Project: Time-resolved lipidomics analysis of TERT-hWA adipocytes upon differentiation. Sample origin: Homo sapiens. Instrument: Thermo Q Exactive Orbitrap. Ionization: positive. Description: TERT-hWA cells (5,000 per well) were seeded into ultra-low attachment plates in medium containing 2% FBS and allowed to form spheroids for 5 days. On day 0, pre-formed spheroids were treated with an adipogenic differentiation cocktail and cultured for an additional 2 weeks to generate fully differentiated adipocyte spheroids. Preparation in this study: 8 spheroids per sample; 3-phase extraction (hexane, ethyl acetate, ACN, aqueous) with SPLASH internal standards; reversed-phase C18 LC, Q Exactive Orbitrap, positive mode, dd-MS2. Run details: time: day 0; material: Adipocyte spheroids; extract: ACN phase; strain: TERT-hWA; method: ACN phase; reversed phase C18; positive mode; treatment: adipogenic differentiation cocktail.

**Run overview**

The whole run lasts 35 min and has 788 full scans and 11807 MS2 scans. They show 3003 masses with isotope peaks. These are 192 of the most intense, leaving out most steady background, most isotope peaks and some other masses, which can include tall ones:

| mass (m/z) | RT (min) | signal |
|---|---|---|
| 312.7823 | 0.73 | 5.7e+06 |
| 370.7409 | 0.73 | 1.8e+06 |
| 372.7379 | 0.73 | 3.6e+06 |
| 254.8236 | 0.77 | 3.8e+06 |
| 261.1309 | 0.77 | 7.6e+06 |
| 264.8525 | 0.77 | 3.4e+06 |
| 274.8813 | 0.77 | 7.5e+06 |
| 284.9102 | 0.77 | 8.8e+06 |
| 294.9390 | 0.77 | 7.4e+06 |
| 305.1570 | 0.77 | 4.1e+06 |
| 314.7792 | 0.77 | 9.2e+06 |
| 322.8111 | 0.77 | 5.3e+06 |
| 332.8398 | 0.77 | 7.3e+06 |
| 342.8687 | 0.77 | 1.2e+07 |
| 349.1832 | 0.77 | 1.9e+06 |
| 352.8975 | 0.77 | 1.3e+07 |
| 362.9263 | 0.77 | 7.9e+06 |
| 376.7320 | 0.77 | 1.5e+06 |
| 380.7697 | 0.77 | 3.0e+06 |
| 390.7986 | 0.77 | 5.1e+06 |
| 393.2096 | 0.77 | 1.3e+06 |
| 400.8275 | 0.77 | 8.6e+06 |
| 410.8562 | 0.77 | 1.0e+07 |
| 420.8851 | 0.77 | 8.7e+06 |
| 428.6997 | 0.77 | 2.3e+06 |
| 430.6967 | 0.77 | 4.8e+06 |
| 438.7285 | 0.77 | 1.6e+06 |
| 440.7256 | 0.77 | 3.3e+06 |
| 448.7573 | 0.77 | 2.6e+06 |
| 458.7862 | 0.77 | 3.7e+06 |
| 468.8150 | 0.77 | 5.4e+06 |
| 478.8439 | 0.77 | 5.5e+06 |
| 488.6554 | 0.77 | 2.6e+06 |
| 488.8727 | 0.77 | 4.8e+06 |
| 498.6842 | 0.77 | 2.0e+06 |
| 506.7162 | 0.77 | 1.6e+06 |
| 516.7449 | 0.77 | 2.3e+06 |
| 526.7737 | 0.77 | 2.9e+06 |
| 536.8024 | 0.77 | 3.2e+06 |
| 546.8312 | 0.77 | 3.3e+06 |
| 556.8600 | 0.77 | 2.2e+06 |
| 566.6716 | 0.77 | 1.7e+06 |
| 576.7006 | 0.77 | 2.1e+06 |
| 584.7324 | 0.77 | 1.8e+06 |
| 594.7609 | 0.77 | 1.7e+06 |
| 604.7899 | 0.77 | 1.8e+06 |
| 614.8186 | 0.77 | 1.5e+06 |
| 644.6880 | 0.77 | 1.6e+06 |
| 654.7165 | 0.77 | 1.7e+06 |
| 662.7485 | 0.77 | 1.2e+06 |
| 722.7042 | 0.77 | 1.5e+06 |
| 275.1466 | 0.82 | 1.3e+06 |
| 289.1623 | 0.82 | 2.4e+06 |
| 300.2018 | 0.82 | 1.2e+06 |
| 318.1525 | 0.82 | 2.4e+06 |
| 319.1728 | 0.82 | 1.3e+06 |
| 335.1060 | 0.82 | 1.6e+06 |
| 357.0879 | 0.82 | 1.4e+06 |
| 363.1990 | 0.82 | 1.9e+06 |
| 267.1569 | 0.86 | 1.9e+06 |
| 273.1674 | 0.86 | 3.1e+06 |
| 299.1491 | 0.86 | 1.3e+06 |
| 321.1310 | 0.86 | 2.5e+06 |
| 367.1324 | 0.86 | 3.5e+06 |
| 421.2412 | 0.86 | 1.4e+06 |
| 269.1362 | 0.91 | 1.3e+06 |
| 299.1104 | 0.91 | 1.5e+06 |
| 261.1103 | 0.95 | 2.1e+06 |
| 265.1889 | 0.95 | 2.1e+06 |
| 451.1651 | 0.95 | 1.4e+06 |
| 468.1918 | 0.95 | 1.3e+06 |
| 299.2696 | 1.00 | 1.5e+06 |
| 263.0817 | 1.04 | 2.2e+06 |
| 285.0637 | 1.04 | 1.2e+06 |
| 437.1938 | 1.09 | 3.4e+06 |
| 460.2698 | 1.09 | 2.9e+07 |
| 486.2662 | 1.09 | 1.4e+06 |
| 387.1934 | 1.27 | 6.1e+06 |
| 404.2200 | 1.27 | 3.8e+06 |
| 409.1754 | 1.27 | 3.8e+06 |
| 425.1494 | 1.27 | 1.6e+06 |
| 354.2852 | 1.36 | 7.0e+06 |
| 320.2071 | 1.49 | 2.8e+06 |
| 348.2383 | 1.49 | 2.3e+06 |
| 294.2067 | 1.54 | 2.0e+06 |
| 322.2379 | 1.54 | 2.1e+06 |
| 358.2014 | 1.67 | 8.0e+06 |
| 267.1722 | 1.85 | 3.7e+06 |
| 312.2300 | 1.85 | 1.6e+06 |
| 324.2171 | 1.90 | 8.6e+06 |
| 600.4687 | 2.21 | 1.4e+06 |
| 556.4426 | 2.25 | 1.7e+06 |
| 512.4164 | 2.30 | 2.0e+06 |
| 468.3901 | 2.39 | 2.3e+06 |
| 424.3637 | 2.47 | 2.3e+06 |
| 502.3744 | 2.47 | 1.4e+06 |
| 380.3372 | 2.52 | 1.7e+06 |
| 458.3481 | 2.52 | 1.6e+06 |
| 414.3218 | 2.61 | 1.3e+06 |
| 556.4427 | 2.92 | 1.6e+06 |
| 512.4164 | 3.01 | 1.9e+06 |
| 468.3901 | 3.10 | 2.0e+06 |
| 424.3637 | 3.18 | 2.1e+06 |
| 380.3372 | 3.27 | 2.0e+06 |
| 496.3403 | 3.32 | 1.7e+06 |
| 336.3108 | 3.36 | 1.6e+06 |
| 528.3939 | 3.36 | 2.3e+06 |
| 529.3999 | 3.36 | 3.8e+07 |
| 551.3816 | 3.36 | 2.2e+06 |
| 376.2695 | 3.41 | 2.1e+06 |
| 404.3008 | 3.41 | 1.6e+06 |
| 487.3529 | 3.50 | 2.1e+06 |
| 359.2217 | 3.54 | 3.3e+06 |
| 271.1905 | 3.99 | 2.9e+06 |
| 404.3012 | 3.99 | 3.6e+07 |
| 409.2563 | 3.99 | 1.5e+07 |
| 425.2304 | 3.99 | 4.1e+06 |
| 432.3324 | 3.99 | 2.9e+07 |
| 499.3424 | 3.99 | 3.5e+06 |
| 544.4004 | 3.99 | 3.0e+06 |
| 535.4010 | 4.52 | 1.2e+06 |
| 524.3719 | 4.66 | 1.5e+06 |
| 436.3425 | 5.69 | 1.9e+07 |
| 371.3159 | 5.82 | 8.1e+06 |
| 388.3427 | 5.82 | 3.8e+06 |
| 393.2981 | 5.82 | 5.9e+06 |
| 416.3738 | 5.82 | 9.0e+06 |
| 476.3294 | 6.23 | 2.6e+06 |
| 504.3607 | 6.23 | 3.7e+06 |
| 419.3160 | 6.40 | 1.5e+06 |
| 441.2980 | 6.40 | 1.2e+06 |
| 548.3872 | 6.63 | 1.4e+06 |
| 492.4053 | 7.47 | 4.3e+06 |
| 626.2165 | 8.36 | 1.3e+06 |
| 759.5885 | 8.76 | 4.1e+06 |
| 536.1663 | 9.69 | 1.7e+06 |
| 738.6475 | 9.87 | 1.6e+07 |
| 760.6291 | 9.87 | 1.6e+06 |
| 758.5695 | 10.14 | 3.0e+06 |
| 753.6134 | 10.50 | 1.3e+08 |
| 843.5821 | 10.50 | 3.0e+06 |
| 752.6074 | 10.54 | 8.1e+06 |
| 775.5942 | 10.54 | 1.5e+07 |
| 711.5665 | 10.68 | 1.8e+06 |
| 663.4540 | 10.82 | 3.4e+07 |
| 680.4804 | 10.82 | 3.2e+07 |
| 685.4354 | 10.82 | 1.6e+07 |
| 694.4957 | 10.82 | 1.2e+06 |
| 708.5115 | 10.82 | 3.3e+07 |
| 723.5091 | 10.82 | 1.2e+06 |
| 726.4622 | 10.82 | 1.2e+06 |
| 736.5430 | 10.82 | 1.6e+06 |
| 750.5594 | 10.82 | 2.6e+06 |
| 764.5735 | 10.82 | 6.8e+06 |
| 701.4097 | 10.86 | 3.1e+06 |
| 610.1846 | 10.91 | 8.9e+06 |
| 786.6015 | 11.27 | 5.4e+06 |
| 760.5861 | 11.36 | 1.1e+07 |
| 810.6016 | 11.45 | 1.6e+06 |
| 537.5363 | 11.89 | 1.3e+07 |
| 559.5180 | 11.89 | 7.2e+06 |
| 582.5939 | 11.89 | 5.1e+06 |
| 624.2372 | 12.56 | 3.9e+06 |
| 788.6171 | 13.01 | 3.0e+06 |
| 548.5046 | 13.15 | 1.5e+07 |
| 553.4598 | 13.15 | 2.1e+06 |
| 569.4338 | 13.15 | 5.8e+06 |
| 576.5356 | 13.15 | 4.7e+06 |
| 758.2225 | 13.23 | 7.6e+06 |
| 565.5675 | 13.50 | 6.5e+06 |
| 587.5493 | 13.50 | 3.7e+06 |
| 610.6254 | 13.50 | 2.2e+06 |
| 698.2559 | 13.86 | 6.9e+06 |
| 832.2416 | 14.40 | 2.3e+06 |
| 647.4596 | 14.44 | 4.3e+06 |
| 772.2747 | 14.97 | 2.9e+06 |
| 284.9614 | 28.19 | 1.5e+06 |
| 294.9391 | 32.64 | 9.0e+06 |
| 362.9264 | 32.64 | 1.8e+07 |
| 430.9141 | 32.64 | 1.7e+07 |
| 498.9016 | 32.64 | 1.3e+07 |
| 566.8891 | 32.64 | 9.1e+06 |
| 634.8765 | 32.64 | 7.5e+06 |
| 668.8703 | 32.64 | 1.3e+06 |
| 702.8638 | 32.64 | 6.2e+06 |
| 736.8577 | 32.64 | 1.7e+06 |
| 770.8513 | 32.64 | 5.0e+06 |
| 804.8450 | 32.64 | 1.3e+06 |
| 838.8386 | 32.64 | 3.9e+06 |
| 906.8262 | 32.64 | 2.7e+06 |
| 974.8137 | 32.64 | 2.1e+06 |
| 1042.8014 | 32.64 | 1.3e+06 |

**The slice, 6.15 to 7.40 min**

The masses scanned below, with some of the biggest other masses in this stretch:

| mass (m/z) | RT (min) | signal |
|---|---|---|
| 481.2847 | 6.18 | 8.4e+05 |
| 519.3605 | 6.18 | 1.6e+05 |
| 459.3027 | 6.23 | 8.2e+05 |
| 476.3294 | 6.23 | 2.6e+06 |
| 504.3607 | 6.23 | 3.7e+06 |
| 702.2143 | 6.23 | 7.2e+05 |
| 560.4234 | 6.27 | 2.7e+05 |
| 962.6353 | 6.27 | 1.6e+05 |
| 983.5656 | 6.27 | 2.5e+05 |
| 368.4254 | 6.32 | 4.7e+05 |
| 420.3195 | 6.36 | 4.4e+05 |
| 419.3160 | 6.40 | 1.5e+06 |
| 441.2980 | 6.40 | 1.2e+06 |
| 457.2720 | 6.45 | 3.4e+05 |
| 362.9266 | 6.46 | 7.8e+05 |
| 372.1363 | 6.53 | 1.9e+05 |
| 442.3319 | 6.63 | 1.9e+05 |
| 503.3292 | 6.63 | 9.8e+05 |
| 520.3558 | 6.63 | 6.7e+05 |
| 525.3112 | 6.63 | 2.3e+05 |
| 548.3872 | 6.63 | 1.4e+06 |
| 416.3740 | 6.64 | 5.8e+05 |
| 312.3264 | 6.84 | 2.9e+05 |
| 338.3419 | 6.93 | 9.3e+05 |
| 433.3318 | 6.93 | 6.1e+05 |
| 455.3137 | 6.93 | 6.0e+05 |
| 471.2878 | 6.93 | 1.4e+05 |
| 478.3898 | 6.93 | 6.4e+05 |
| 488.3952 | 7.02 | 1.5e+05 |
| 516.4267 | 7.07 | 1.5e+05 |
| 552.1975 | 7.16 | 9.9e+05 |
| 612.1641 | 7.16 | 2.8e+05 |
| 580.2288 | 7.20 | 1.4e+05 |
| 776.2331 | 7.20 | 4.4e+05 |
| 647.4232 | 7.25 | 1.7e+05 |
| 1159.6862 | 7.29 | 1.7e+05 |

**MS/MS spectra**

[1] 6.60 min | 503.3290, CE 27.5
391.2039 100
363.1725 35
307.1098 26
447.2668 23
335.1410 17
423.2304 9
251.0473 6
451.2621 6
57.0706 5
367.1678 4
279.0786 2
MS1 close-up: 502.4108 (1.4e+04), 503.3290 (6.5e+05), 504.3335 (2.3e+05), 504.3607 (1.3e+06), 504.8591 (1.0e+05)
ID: Tentatively bis(2,4-ditert-butylphenyl) ethyl phosphate, CCOP(=O)(Oc1ccc(C(C)(C)C)cc1C(C)(C)C)Oc1ccc(C(C)(C)C)cc1C(C)(C)C (C30H47O4P, [M+H]+). Confidence 0.66. Likely class: Organic phosphoric acids and derivatives.
Peak formulas, by exact mass:
57.0706 C4H9+
251.0473 C12H12O4P+
307.1098 C16H20O4P+
335.1410 C18H24O4P+
363.1725 C20H28O4P+
391.2039 C22H32O4P+
447.2668 C26H40O4P+ (C4H8 lost)
Possible structures for C30H47O4P [M+H]+ (probability):
bis(2,4-ditert-butylphenyl) ethyl phosphate, CCOP(=O)(Oc1ccc(C(C)(C)C)cc1C(C)(C)C)Oc1ccc(C(C)(C)C)cc1C(C)(C)C (0.66)
not listed (0.34)

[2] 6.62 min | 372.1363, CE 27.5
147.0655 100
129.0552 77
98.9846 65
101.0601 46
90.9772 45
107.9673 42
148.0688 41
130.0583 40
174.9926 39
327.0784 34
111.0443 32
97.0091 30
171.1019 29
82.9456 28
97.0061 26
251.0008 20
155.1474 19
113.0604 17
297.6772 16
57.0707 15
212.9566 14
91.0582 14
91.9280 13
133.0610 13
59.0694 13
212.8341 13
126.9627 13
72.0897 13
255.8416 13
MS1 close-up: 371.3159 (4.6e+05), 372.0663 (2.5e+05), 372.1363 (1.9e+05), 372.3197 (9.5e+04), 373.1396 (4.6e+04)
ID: Neutral losses: C2H7N to 327.0784. By mass alone: 171.1019 C9H15O3+, 147.0655 C6H11O4+, 129.0552 C6H9O3+, 113.0604 C6H9O2+, 111.0443 C6H7O2+, 101.0601 C5H9O2+. No confident formula. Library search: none. The spectrum may be mixed.

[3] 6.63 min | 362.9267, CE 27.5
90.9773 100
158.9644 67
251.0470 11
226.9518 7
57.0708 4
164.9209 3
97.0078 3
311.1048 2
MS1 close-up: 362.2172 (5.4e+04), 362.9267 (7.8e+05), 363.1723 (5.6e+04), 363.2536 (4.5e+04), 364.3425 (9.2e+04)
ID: Likely salt cluster ion. Confidence 0.94.

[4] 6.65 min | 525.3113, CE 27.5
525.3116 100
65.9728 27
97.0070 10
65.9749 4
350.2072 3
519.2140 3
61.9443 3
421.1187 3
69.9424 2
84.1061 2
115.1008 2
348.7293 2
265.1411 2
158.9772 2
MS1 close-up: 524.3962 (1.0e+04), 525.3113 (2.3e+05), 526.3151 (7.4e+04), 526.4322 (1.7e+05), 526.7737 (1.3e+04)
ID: Appears at about the same time as scan 1, and together they fit one molecule, C30H47O4P, as [M+H]+ there and [M+Na]+ here. The ion is then C30H47NaO4P+.

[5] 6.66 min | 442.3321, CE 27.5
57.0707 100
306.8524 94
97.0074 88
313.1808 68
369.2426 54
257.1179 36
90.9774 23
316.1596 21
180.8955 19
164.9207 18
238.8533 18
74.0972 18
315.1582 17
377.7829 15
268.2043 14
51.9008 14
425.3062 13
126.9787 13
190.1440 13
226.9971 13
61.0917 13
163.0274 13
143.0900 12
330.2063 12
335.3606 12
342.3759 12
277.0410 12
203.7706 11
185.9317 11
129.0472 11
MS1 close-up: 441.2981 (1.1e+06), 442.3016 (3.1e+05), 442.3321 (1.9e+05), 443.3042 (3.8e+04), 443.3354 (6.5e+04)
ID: Tentative composition C28H44NO3+. This scan alone may not settle the call. The spectrum may be mixed.

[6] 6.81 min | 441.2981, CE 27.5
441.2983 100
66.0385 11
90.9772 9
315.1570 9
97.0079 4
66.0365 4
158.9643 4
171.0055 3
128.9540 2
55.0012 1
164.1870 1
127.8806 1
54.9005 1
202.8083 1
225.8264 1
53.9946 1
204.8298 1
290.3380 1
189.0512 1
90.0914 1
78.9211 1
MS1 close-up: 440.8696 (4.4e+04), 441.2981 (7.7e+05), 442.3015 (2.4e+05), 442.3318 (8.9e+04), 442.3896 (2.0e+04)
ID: Composition C26H42NaO4+; not identified further. This scan alone may not settle the call.

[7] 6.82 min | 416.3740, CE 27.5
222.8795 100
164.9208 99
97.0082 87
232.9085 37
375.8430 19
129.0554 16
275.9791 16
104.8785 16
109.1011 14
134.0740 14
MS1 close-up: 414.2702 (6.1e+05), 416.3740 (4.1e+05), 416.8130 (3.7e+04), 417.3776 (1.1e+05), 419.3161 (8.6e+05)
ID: Tentative composition C24H50NO4+. This scan alone may not settle the call. Some main peaks are unassigned, so the spectrum may be mixed.

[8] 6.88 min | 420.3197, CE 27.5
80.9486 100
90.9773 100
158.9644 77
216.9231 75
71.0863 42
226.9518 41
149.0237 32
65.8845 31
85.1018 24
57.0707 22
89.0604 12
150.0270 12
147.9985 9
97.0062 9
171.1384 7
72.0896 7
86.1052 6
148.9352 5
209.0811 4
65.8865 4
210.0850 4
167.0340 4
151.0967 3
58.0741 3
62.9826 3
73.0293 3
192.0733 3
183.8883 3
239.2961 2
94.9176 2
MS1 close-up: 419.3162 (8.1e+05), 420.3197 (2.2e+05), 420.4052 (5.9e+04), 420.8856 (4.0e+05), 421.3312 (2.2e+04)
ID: Composition C26H43O4+; not identified further. What was isolated is the M+1 isotope of that ion.

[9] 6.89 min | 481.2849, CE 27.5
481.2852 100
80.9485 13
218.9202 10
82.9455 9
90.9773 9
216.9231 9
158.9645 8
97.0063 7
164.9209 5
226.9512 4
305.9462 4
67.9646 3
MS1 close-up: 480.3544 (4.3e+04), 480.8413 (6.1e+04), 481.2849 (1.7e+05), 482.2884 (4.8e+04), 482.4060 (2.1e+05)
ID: Tentative composition C28H43NaO3P+. Another ion of the same compound would help confirm this.

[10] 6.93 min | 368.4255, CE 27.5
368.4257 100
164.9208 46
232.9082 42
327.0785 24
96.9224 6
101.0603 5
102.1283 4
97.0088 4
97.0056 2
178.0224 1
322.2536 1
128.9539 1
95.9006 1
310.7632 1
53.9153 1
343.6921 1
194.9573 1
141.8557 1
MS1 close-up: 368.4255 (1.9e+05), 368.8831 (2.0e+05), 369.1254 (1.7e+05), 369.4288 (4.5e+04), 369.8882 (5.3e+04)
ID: Tentative composition C25H54N+. Some main peaks are unassigned, so the spectrum may be mixed. The spectrum may be mixed.

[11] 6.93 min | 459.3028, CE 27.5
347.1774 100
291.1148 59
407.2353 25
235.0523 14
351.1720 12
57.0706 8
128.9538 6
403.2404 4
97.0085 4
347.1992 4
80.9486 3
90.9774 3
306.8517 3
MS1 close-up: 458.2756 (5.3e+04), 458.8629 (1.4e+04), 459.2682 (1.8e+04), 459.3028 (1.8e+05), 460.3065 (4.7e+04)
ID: Elutes with scan 9, and the two masses fit one molecule, C28H43O3P, as [M+Na]+ there and [M+H]+ here. Tentatively bis(2,4-ditert-butylphenyl) hydrogen phosphite, CC(C)(C)c1ccc(OP(O)Oc2ccc(C(C)(C)C)cc2C(C)(C)C)c(C(C)(C)C)c1 (C28H43O3P, [M+H]+). Confidence 0.60. Likely class: Benzene and substituted derivatives.
Peak formulas, by exact mass:
57.0706 C4H9+
235.0523 C12H12O3P+
291.1148 C16H20O3P+
347.1774 C20H28O3P+
403.2404 C24H36O3P+ (C4H8 lost)
Possible structures for C28H43O3P [M+H]+ (probability):
bis(2,4-ditert-butylphenyl) hydrogen phosphite, CC(C)(C)c1ccc(OP(O)Oc2ccc(C(C)(C)C)cc2C(C)(C)C)c(C(C)(C)C)c1 (0.60)
not listed (0.40)

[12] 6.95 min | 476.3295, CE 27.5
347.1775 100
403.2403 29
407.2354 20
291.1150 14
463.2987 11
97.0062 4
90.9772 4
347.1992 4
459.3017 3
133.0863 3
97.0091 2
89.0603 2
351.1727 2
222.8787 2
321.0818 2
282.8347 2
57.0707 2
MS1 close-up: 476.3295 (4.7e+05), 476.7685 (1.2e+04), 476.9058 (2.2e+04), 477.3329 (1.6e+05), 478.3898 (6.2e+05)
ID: Comes out with scan 11, and the two masses fit one molecule, C28H43O3P, as [M+H]+ there and [M+NH4]+ here. Tentatively bis(2,4-ditert-butylphenyl) hydrogen phosphite, CC(C)(C)c1ccc(OP(O)Oc2ccc(C(C)(C)C)cc2C(C)(C)C)c(C(C)(C)C)c1 (C28H43O3P, [M+NH4]+). Confidence 0.56. Likely class: Benzene and substituted derivatives.
Peak formulas, by exact mass:
291.1150 C16H20O3P+
347.1775 C20H28O3P+
403.2403 C24H36O3P+ (C4H11N lost)
Possible structures for C28H43O3P [M+NH4]+ (probability):
bis(2,4-ditert-butylphenyl) hydrogen phosphite, CC(C)(C)c1ccc(OP(O)Oc2ccc(C(C)(C)C)cc2C(C)(C)C)c(C(C)(C)C)c1 (0.56)
not listed (0.44)

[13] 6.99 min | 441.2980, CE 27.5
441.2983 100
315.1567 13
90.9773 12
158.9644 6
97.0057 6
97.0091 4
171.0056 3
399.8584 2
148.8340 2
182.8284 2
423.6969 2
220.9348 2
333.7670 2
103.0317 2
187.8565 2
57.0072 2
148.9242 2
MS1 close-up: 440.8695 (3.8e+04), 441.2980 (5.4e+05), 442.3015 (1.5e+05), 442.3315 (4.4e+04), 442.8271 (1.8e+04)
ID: [M+Na]+ of C26H42O4; probably Diisononyl phthalate, CC(C)CCCCCCOC(=O)c1ccccc1C(=O)OCCCCCCC(C)C or a near isomer.

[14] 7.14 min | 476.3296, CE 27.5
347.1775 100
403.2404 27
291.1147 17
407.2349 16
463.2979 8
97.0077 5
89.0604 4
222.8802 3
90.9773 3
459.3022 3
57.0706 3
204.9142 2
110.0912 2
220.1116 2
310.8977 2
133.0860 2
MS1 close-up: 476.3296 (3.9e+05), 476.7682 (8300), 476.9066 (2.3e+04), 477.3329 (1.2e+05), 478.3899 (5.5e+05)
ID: This mass peaks at the same time as that of scan 11, and the two masses fit one molecule, C28H43O3P, as [M+H]+ there and [M+NH4]+ here. Tentatively bis(2,4-ditert-butylphenyl) hydrogen phosphite, CC(C)(C)c1ccc(OP(O)Oc2ccc(C(C)(C)C)cc2C(C)(C)C)c(C(C)(C)C)c1 (C28H43O3P, [M+NH4]+). Confidence 0.57. Likely class: Benzene and substituted derivatives.
Peak formulas, by exact mass:
291.1147 C16H20O3P+
347.1775 C20H28O3P+
403.2404 C24H36O3P+ (C4H11N lost)
Possible structures for C28H43O3P [M+NH4]+ (probability):
bis(2,4-ditert-butylphenyl) hydrogen phosphite, CC(C)(C)c1ccc(OP(O)Oc2ccc(C(C)(C)C)cc2C(C)(C)C)c(C(C)(C)C)c1 (0.57)
not listed (0.43)

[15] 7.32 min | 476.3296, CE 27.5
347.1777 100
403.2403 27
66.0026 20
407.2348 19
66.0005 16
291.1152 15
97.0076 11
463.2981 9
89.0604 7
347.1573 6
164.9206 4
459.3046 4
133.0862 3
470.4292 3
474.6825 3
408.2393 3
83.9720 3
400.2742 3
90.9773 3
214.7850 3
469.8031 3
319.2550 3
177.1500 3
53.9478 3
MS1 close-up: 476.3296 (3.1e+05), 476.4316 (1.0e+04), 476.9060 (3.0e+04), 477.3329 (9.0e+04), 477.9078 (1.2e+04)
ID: This mass peaks at the same time as that of scan 11, and the two masses fit one molecule, C28H43O3P, as [M+H]+ there and [M+NH4]+ here. Tentatively bis(2,4-ditert-butylphenyl) hydrogen phosphite, CC(C)(C)c1ccc(OP(O)Oc2ccc(C(C)(C)C)cc2C(C)(C)C)c(C(C)(C)C)c1 (C28H43O3P, [M+NH4]+). Confidence 0.52. Likely class: Benzene and substituted derivatives. This scan alone may not settle the call.
Peak formulas, by exact mass:
291.1152 C16H20O3P+
347.1777 C20H28O3P+
403.2403 C24H36O3P+ (C4H11N lost)
Possible structures for C28H43O3P [M+NH4]+ (probability):
bis(2,4-ditert-butylphenyl) hydrogen phosphite, CC(C)(C)c1ccc(OP(O)Oc2ccc(C(C)(C)C)cc2C(C)(C)C)c(C(C)(C)C)c1 (0.52)
not listed (0.48)

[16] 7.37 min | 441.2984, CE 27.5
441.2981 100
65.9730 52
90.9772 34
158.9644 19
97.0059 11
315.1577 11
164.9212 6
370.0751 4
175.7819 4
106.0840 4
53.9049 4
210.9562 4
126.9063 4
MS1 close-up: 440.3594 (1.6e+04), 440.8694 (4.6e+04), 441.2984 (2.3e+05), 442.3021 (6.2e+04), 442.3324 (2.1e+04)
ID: Composition C26H42NaO4+; not identified further. This scan alone may not settle the call.

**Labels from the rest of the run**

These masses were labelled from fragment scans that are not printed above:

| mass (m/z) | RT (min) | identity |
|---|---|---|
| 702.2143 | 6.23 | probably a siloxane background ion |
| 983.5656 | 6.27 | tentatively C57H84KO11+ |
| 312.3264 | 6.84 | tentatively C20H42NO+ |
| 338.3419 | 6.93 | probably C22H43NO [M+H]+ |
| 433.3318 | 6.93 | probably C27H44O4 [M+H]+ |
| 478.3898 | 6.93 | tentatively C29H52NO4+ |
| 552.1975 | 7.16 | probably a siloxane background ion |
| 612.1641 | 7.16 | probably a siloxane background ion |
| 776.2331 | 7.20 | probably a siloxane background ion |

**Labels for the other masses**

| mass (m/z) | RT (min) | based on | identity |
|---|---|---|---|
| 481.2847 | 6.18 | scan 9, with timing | probably [M+Na]+ of the molecule that gives 476.3294 (C28H43O3P), usually a lab contaminant |
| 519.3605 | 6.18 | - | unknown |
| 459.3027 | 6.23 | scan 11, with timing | probably [M+H]+ of the molecule that gives 476.3294 (C28H43O3P), usually a lab contaminant |
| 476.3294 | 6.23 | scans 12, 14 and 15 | tentatively bis(2,4-ditert-butylphenyl) hydrogen phosphite, C28H43O3P [M+NH4]+, usually a lab contaminant |
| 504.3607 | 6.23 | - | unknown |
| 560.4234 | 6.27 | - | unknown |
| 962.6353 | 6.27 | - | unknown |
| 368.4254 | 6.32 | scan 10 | tentatively C25H54N+ (the spectrum may be mixed) |
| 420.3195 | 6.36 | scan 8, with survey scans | probably an isotope peak of 419.3160 |
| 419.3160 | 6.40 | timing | probably [M+H]+ of the molecule that gives 441.2980 (likely Diisononyl phthalate or an isomer), usually a lab contaminant |
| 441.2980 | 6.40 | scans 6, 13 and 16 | likely Diisononyl phthalate or an isomer, C26H42O4 [M+Na]+, usually a lab contaminant |
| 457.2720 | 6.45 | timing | probably [M+K]+ of the molecule that gives 441.2980 (likely Diisononyl phthalate or an isomer), usually a lab contaminant |
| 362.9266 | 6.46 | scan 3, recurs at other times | probably a salt cluster ion (perhaps background, or a peak's tail) |
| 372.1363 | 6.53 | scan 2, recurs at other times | unknown (perhaps background, or a peak's tail) |
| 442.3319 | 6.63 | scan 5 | tentatively C28H44NO3+ (the spectrum may be mixed) |
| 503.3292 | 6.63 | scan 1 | tentatively bis(2,4-ditert-butylphenyl) ethyl phosphate, C30H47O4P [M+H]+, usually a lab contaminant |
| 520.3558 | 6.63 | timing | probably [M+NH4]+ of the molecule that gives 503.3292 (tentatively bis(2,4-ditert-butylphenyl) ethyl phosphate), usually a lab contaminant |
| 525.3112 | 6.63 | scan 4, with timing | probably [M+Na]+ of the molecule that gives 503.3292 (tentatively bis(2,4-ditert-butylphenyl) ethyl phosphate), usually a lab contaminant |
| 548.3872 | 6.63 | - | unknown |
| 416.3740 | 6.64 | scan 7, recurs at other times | tentatively C24H50NO4+ (the spectrum may be mixed) (perhaps background, or a peak's tail) |
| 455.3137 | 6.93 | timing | probably [M+Na]+ of the molecule that gives 433.3318 (C27H44O4) |
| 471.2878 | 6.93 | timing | probably [M+K]+ of the molecule that gives 433.3318 (C27H44O4) |
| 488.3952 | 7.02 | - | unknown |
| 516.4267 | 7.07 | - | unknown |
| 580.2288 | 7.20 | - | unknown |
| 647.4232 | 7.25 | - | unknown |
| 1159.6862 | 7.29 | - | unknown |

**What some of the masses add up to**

- At 6.23 min, 3 masses probably come from one molecule, tentatively bis(2,4-ditert-butylphenyl) hydrogen phosphite (C28H43O3P), usually a lab contaminant: 476.3294 [M+NH4]+, 459.3027 [M+H]+ and 481.2847 [M+Na]+.
- At 6.40 min, 3 masses probably come from one molecule, likely Diisononyl phthalate or an isomer (C26H42O4), usually a lab contaminant: 441.2980 [M+Na]+, 419.3160 [M+H]+ and 457.2720 [M+K]+.
- At 6.63 min, 3 masses probably come from one molecule, tentatively bis(2,4-ditert-butylphenyl) ethyl phosphate (C30H47O4P), usually a lab contaminant: 503.3292 [M+H]+, 525.3112 [M+Na]+ and 520.3558 [M+NH4]+.
- At 6.93 min, 3 masses probably come from one molecule, C27H44O4: 433.3318 [M+H]+, 455.3137 [M+Na]+ and 471.2878 [M+K]+.